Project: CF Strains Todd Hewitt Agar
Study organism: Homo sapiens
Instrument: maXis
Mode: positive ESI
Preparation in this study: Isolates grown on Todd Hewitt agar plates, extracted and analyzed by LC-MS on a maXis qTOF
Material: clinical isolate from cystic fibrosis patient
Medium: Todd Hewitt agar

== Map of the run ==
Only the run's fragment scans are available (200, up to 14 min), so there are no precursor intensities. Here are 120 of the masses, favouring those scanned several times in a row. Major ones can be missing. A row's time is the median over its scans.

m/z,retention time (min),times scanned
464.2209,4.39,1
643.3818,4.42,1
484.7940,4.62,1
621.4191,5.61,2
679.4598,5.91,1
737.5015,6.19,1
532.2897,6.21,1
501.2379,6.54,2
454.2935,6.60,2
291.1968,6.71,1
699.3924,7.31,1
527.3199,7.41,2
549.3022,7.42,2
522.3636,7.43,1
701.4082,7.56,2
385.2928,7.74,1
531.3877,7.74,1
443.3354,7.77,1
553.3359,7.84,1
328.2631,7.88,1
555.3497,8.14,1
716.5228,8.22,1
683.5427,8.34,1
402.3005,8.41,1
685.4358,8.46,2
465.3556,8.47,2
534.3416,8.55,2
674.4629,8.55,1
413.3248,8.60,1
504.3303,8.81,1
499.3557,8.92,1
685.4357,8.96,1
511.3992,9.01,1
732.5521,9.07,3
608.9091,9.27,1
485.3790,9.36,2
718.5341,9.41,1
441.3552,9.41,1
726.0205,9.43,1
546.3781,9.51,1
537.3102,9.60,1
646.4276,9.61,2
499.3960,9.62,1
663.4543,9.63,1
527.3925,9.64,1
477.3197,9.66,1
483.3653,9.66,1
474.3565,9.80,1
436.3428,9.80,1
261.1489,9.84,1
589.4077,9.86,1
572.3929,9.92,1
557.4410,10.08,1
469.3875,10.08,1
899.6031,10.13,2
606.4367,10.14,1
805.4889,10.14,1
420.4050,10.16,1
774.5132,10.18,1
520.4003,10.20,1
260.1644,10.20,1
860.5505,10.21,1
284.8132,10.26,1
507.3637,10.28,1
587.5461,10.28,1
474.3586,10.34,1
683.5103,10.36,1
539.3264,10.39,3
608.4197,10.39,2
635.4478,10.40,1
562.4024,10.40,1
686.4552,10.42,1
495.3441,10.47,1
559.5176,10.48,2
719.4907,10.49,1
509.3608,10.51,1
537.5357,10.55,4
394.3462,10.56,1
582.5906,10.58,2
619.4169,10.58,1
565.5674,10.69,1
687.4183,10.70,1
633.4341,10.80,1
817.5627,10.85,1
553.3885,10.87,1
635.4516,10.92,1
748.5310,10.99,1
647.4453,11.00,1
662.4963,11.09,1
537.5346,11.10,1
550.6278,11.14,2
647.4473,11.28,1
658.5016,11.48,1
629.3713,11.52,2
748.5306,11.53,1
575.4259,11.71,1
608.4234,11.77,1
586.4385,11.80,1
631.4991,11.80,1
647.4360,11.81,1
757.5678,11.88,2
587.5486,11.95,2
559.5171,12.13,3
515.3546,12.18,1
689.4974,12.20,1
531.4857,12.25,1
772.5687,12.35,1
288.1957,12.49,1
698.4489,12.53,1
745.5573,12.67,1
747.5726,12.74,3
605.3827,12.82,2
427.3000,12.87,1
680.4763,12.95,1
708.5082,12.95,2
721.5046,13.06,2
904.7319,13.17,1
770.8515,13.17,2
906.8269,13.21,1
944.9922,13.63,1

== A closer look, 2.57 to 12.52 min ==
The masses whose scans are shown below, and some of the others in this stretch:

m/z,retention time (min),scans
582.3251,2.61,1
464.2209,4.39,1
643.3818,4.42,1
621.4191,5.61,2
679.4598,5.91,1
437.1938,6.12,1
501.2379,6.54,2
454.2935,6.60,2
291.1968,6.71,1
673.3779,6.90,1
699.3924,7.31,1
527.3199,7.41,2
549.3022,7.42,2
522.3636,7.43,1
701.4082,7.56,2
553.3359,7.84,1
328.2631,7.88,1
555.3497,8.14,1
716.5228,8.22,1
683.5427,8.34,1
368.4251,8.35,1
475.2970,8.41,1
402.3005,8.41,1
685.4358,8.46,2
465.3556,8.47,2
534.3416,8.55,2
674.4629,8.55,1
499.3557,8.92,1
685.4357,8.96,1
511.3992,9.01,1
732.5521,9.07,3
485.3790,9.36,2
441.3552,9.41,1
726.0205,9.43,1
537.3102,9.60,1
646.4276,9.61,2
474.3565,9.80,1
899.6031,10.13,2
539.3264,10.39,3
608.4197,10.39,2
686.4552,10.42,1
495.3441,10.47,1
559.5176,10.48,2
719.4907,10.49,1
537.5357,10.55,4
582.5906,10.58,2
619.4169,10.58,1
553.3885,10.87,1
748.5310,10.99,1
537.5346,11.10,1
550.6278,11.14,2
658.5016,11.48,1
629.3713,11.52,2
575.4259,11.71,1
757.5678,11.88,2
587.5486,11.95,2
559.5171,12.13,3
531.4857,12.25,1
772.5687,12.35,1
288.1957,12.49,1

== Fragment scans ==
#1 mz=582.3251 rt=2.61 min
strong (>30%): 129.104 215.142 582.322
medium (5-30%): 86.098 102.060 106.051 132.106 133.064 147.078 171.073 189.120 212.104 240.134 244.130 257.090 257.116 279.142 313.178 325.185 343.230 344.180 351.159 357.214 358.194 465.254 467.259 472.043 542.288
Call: C26H44N7O8+; most likely C26H43N7O8 as [M+H]+. No structure assigned. A better scan would help confirm this. (p = 0.75).
Peak assignments:
- 582.322 precursor
- 542.288 C23H40N7O8+
- 351.159 C11H23N6O7+
- 257.090 C14H13N2O3+
- 240.134 C11H18N3O3+
- 215.142 C15H19O+
- 133.064 C9H9O+
- 106.051 C3H8NO3+

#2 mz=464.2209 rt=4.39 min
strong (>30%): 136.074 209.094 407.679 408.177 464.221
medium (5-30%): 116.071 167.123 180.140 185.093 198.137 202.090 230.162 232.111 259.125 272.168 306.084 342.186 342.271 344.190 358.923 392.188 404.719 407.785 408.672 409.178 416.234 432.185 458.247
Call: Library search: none. Formula: undetermined. Small ions: 116.071 C5H10NO2+.

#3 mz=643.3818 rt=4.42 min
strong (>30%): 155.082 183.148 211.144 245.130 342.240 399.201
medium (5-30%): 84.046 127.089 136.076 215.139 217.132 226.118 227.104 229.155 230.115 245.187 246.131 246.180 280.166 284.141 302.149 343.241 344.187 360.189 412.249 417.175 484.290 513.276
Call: Ion formula probably C33H51N6O7+. (p = 0.60).
Peak assignments:
- 417.175 C20H25N4O6+
- 412.249 C25H34NO4+
- 302.149 C16H20N3O3+
- 284.141 C21H18N+
- 280.166 C14H22N3O3+
- 246.180 C11H24N3O3+
- 245.187 C12H25N2O3+
- 245.130 C19H17+
- 229.155 C11H21N2O3+
- 226.118 C10H16N3O3+
- 215.139 C10H19N2O3+
- 211.144 C11H19N2O2+
- 183.148 C10H19N2O+
- 155.082 C7H11N2O2+
- 136.076 C8H10NO+
Chance of each structure for C33H50N6O7 [M+H]+:
- CCC(C)C(NC(=O)C1CCCN1C(=O)C(Cc1ccccc1)NC(=O)C1CCCN1C(=O)CN)C(=O)NC(CC(C)C)C(=O)O 10%
- CCC(C)C(NC(=O)C(NC(=O)C1CCCN1C(=O)C(Cc1ccccc1)NC(=O)C1CCCN1C(=O)CN)C(C)CC)C(=O)O 9%
- something else 81%

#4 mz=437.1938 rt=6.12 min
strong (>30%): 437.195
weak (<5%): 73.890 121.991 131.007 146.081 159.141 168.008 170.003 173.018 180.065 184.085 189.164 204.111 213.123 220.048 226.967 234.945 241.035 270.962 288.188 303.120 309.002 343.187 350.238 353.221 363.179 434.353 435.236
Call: Ion formula C24H30NaO6+; adduct and structure open. Another ion of the same compound would help confirm this.

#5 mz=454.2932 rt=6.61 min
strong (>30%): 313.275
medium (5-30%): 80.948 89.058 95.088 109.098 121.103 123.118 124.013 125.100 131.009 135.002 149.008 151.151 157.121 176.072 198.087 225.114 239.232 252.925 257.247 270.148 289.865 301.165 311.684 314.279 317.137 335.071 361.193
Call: [M+H]+ of LPE 16:0, C21H44NO7P (rule-based lipid annotation).
Peak assignments:
- 313.275 C19H37O3+
- 257.247 C16H33O2+
- 198.087 C6H17NO4P+
- 157.121 C9H17O2+
- 131.009 CH8O5P+
- 123.118 C9H15+

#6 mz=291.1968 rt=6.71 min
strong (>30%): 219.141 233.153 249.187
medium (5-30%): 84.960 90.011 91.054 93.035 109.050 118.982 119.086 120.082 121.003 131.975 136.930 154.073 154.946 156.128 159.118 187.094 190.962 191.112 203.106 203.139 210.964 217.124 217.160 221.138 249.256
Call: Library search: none. Formula: undetermined. Losses from the precursor: C2H2O to 249.187. Small ions: 119.086 C9H11+, 91.054 C7H7+.

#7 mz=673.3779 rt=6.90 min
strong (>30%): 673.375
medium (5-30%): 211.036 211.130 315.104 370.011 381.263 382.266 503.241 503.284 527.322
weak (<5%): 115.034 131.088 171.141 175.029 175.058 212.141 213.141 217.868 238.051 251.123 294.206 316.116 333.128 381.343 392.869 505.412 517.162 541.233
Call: C32H58NaO13+; most likely C32H58O13 as [M+Na]+. No structure assigned. (p = 0.78).
Peak assignments:
- 673.375 precursor
- 505.412 C28H57O7+
- 503.241 C22H40NaO11+
- 381.263 C22H37O5+
- 251.123 C12H20NaO4+
- 211.130 C10H20NaO3+
Chance of each structure for C32H58O13 [M+Na]+:
- Rha-Rha-C10-C10, CCCCCCCC(CC(=O)O)OC(=O)CC(CCCCCCC)OC1OC(C)C(O)C(O)C1OC1OC(C)C(O)C(O)C1O 38%
- CCCCCC(C)C(CC(=O)O)OC(=O)CC(OC1OC(C)C(O)C(O)C1OC1OC(C)C(O)C(O)C1O)C(C)CCCCC 9%
- CCCCCCCC(CC(=O)O)OC(=O)CC(CCCCCCC)OC1OC(C)C(O)C(OC2OC(C)C(O)C(O)C2O)C1O 7%
- CC1OC(OC2C(OCCCCCCCCCC(=O)OCCCCCCCCCC(=O)O)OC(C)C(O)C2O)C(O)C(O)C1O 4%
- something else 42%

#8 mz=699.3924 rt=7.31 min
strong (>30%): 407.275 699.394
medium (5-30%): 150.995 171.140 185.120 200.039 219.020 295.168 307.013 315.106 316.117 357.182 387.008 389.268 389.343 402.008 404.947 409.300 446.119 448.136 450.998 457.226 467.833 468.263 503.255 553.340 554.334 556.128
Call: Ion formula C34H60NaO13+; adduct and structure open. A better scan would help confirm this.

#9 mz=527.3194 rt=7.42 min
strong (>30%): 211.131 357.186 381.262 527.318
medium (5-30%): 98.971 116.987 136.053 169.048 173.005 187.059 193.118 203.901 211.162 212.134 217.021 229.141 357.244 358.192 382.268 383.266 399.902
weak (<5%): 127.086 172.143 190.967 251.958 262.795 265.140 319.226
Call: Likely Rha-C10-C10, CCCCCCCC(CC(=O)O)OC(=O)CC(CCCCCCC)OC1OC(C)C(O)C(O)C1O or a close isomer (C26H48O9, [M+Na]+). (p = 0.76). Likely class: Fatty Acyls.
Peak assignments:
- 527.318 precursor
- 357.244 C23H33O3+
- 357.186 C16H30NaO7+
- 319.226 C18H32NaO3+
- 265.140 C13H22NaO4+
- 193.118 C10H18NaO2+
- 187.059 C8H11O5+
- 173.005 C4H6NaO6+

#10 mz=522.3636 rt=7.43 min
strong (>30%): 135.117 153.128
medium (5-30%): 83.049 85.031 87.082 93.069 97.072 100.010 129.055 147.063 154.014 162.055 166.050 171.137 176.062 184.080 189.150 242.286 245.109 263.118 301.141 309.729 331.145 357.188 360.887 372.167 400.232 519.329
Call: Elutes with scan 9, and the two masses fit one molecule, C26H48O9, as [M+Na]+ there and [M+NH4]+ here. Tentatively Rha-C10-C10, CCCCCCCC(CC(=O)O)OC(=O)CC(CCCCCCC)OC1OC(C)C(O)C(O)C1O or a related isomer (C26H48O9, [M+NH4]+). (p = 0.52).
Peak assignments:
- 184.080 C5H14NO6+
- 171.137 C10H19O2+
- 166.050 C8H8NO3+
- 162.055 C9H8NO2+
- 154.014 C6H4NO4+
- 153.128 C10H17O+
- 135.117 C10H15+
- 129.055 C6H9O3+
- 93.069 C7H9+
- 83.049 C5H7O+

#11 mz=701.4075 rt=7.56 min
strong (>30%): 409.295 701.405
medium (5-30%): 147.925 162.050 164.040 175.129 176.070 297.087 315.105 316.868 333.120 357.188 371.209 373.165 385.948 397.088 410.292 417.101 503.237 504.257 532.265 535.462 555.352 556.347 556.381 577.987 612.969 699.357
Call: Ion formula probably C34H62NaO13+. A better scan would help confirm this.

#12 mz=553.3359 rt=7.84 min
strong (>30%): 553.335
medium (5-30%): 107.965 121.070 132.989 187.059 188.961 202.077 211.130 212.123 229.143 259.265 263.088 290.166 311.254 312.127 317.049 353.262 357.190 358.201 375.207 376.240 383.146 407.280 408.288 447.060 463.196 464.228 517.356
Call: Ion formula C28H50NaO9+; adduct and structure open. A better scan would help confirm this.

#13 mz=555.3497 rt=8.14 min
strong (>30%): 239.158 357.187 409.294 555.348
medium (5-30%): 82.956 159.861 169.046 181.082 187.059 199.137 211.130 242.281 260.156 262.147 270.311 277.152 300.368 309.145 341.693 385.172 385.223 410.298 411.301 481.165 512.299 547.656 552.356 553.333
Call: Ion formula probably C28H52NaO9+.

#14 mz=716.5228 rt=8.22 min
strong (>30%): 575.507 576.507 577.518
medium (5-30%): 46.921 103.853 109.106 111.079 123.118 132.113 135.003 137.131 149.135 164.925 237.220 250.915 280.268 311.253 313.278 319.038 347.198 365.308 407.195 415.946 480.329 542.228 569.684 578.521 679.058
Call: [M+H]+ of PE 34:2, C39H74NO8P (rule-based lipid annotation). Sum composition; the individual chains are not resolved.
Peak assignments:
- 577.518 C37H69O4+
- 237.220 C16H29O+
- 137.131 C10H17+
- 123.118 C9H15+
- 111.079 C7H11O+

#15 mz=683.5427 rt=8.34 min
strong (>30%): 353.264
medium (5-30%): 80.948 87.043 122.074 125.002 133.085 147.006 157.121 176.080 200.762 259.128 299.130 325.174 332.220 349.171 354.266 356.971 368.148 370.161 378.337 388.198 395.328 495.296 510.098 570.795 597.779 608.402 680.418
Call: Ion formula C38H76NaO8+; adduct and structure open. A better scan would help confirm this. (p = 0.95).
Peak assignments:
- 353.264 C19H38NaO4+
- 157.121 C9H17O2+
- 87.043 C4H7O2+

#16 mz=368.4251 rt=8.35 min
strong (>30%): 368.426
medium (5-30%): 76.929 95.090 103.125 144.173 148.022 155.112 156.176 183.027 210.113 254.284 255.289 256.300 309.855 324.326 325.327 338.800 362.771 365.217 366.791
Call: Ion formula C25H54N+; adduct and structure open.

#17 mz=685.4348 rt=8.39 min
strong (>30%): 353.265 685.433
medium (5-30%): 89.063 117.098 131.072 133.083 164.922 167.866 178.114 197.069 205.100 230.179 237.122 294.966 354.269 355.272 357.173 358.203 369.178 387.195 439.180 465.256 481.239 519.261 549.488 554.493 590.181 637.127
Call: Ion formula probably C42H63NaO4P+. Another ion of the same compound would help confirm this.

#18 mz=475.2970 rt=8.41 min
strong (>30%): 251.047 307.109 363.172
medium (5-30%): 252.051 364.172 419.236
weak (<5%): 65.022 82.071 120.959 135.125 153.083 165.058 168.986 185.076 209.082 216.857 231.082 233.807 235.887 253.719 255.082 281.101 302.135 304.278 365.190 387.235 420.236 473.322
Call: C28H44O4P+; most likely C28H43O4P as [M+H]+. No structure assigned. A better scan would help confirm this. (p = 0.72).
Peak assignments:
- 419.236 C24H36O4P+
- 363.172 C20H28O4P+
- 307.109 C16H20O4P+
Chance of each structure for C28H43O4P [M+H]+:
- CC(C)(C)CC(C)(C)c1ccc(OP(=O)(O)Oc2ccc(C(C)(C)CC(C)(C)C)cc2)cc1 24%
- bis(4-octylphenyl) hydrogen phosphate, CCCCCCCCc1ccc(OP(=O)(O)Oc2ccc(CCCCCCCC)cc2)cc1 3%
- bis(2,4-ditert-butylphenyl) hydrogen phosphate, CC(C)(C)c1ccc(OP(=O)(O)Oc2ccc(C(C)(C)C)cc2C(C)(C)C)c(C(C)(C)C)c1 3%
- something else 70%

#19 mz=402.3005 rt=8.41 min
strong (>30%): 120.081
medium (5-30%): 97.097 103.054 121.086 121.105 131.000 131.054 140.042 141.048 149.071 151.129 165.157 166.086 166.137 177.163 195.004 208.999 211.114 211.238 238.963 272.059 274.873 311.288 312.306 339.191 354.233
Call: C25H40NO3+; most likely C25H39NO3 as [M+H]+. No structure assigned. (p = 0.98).
Peak assignments:
- 177.163 C13H21+
- 166.086 C9H12NO2+
- 120.081 C8H10N+
- 103.054 C8H7+

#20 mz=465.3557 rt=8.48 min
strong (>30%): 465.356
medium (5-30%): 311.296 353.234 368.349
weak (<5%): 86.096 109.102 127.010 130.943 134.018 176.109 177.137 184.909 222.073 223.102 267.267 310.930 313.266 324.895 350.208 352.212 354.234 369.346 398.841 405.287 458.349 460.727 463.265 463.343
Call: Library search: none. Formula: undetermined. Small ions: 109.102 C8H13+, 86.096 C5H12N+.

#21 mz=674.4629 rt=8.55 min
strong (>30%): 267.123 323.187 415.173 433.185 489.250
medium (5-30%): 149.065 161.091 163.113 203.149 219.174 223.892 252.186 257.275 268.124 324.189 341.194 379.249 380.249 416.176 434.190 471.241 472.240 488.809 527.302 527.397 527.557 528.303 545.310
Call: Ion formula probably C39H64NO8+. (p = 0.78).
Peak assignments:
- 545.310 C31H45O8+
- 489.250 C27H37O8+
- 433.185 C23H29O8+
- 341.194 C18H29O6+
- 267.123 C14H19O5+
- 219.174 C15H23O+

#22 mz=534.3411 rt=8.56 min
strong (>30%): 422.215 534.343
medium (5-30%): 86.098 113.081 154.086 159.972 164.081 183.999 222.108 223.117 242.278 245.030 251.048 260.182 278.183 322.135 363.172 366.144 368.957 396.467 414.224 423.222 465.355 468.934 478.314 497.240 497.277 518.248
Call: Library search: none. Formula: undetermined. Small ions: 113.081 C4H9N4+.

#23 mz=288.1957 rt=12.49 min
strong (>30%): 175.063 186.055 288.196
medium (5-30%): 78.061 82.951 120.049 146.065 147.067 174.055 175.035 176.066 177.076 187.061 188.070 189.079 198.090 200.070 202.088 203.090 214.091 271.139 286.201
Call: Ion formula C18H26NO2+; adduct and structure open. (p = 1.00).
Peak assignments:
- 288.196 precursor
- 188.070 C11H10NO2+
- 174.055 C10H8NO2+

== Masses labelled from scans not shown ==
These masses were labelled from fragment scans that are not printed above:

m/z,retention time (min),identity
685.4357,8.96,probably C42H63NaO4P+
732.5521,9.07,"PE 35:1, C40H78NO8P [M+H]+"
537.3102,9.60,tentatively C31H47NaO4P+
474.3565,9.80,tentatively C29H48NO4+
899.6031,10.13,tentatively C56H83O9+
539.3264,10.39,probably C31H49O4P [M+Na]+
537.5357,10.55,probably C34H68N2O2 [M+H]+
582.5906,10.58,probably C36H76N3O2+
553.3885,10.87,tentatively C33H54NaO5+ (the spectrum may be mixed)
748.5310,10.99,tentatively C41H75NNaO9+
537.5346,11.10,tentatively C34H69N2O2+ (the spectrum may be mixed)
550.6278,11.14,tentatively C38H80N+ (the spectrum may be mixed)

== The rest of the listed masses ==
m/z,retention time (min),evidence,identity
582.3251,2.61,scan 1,probably C26H43N7O8 [M+H]+
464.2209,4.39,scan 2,unknown
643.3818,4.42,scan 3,tentatively C33H51N6O7+
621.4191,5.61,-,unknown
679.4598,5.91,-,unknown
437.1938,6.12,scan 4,probably C24H30NaO6+
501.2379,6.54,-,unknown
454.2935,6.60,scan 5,"LPE 16:0, C21H44NO7P [M+H]+"
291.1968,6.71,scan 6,unknown
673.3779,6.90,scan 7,probably C32H58O13 [M+Na]+
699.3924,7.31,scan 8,probably C34H60NaO13+
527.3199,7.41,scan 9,"likely Rha-C10-C10 or an isomer, C26H48O9 [M+Na]+"
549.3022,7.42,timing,probably [M+2Na-H]+ of the molecule that gives 527.3199 (likely Rha-C10-C10 or an isomer)
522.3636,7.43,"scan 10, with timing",probably [M+NH4]+ of the molecule that gives 527.3199 (likely Rha-C10-C10 or an isomer)
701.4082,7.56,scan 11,tentatively C34H62NaO13+
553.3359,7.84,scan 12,probably C28H50NaO9+
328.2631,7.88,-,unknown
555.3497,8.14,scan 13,tentatively C28H52NaO9+
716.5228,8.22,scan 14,"PE 34:2, C39H74NO8P [M+H]+"
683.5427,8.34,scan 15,probably C38H76NaO8+
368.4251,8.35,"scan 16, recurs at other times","probably C25H54N+ (perhaps background, or a peak's tail)"
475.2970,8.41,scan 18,probably C28H43O4P [M+H]+
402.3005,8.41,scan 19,probably C25H39NO3 [M+H]+
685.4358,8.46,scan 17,tentatively C42H63NaO4P+
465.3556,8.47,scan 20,unknown
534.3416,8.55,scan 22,unknown
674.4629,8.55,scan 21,tentatively C39H64NO8+
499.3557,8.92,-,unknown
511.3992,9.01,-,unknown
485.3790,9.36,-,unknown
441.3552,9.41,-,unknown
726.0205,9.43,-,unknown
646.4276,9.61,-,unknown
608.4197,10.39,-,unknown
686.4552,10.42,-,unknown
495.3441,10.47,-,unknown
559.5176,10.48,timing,probably [M+Na]+ of the molecule that gives 537.5357 (C34H68N2O2)
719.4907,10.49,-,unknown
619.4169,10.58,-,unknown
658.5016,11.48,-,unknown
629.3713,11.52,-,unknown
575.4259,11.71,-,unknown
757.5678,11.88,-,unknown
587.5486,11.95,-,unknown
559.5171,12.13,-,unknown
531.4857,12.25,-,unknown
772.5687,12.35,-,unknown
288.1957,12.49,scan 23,C18H26NO2+

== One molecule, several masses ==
- At 7.41 min, 3 masses probably come from one molecule, likely Rha-C10-C10 or an isomer (C26H48O9): 527.3199 [M+Na]+, 522.3636 [M+NH4]+ and 549.3022 [M+2Na-H]+.
- At 10.55 min, 2 masses probably come from one molecule, C34H68N2O2: 537.5357 [M+H]+ and 559.5176 [M+Na]+.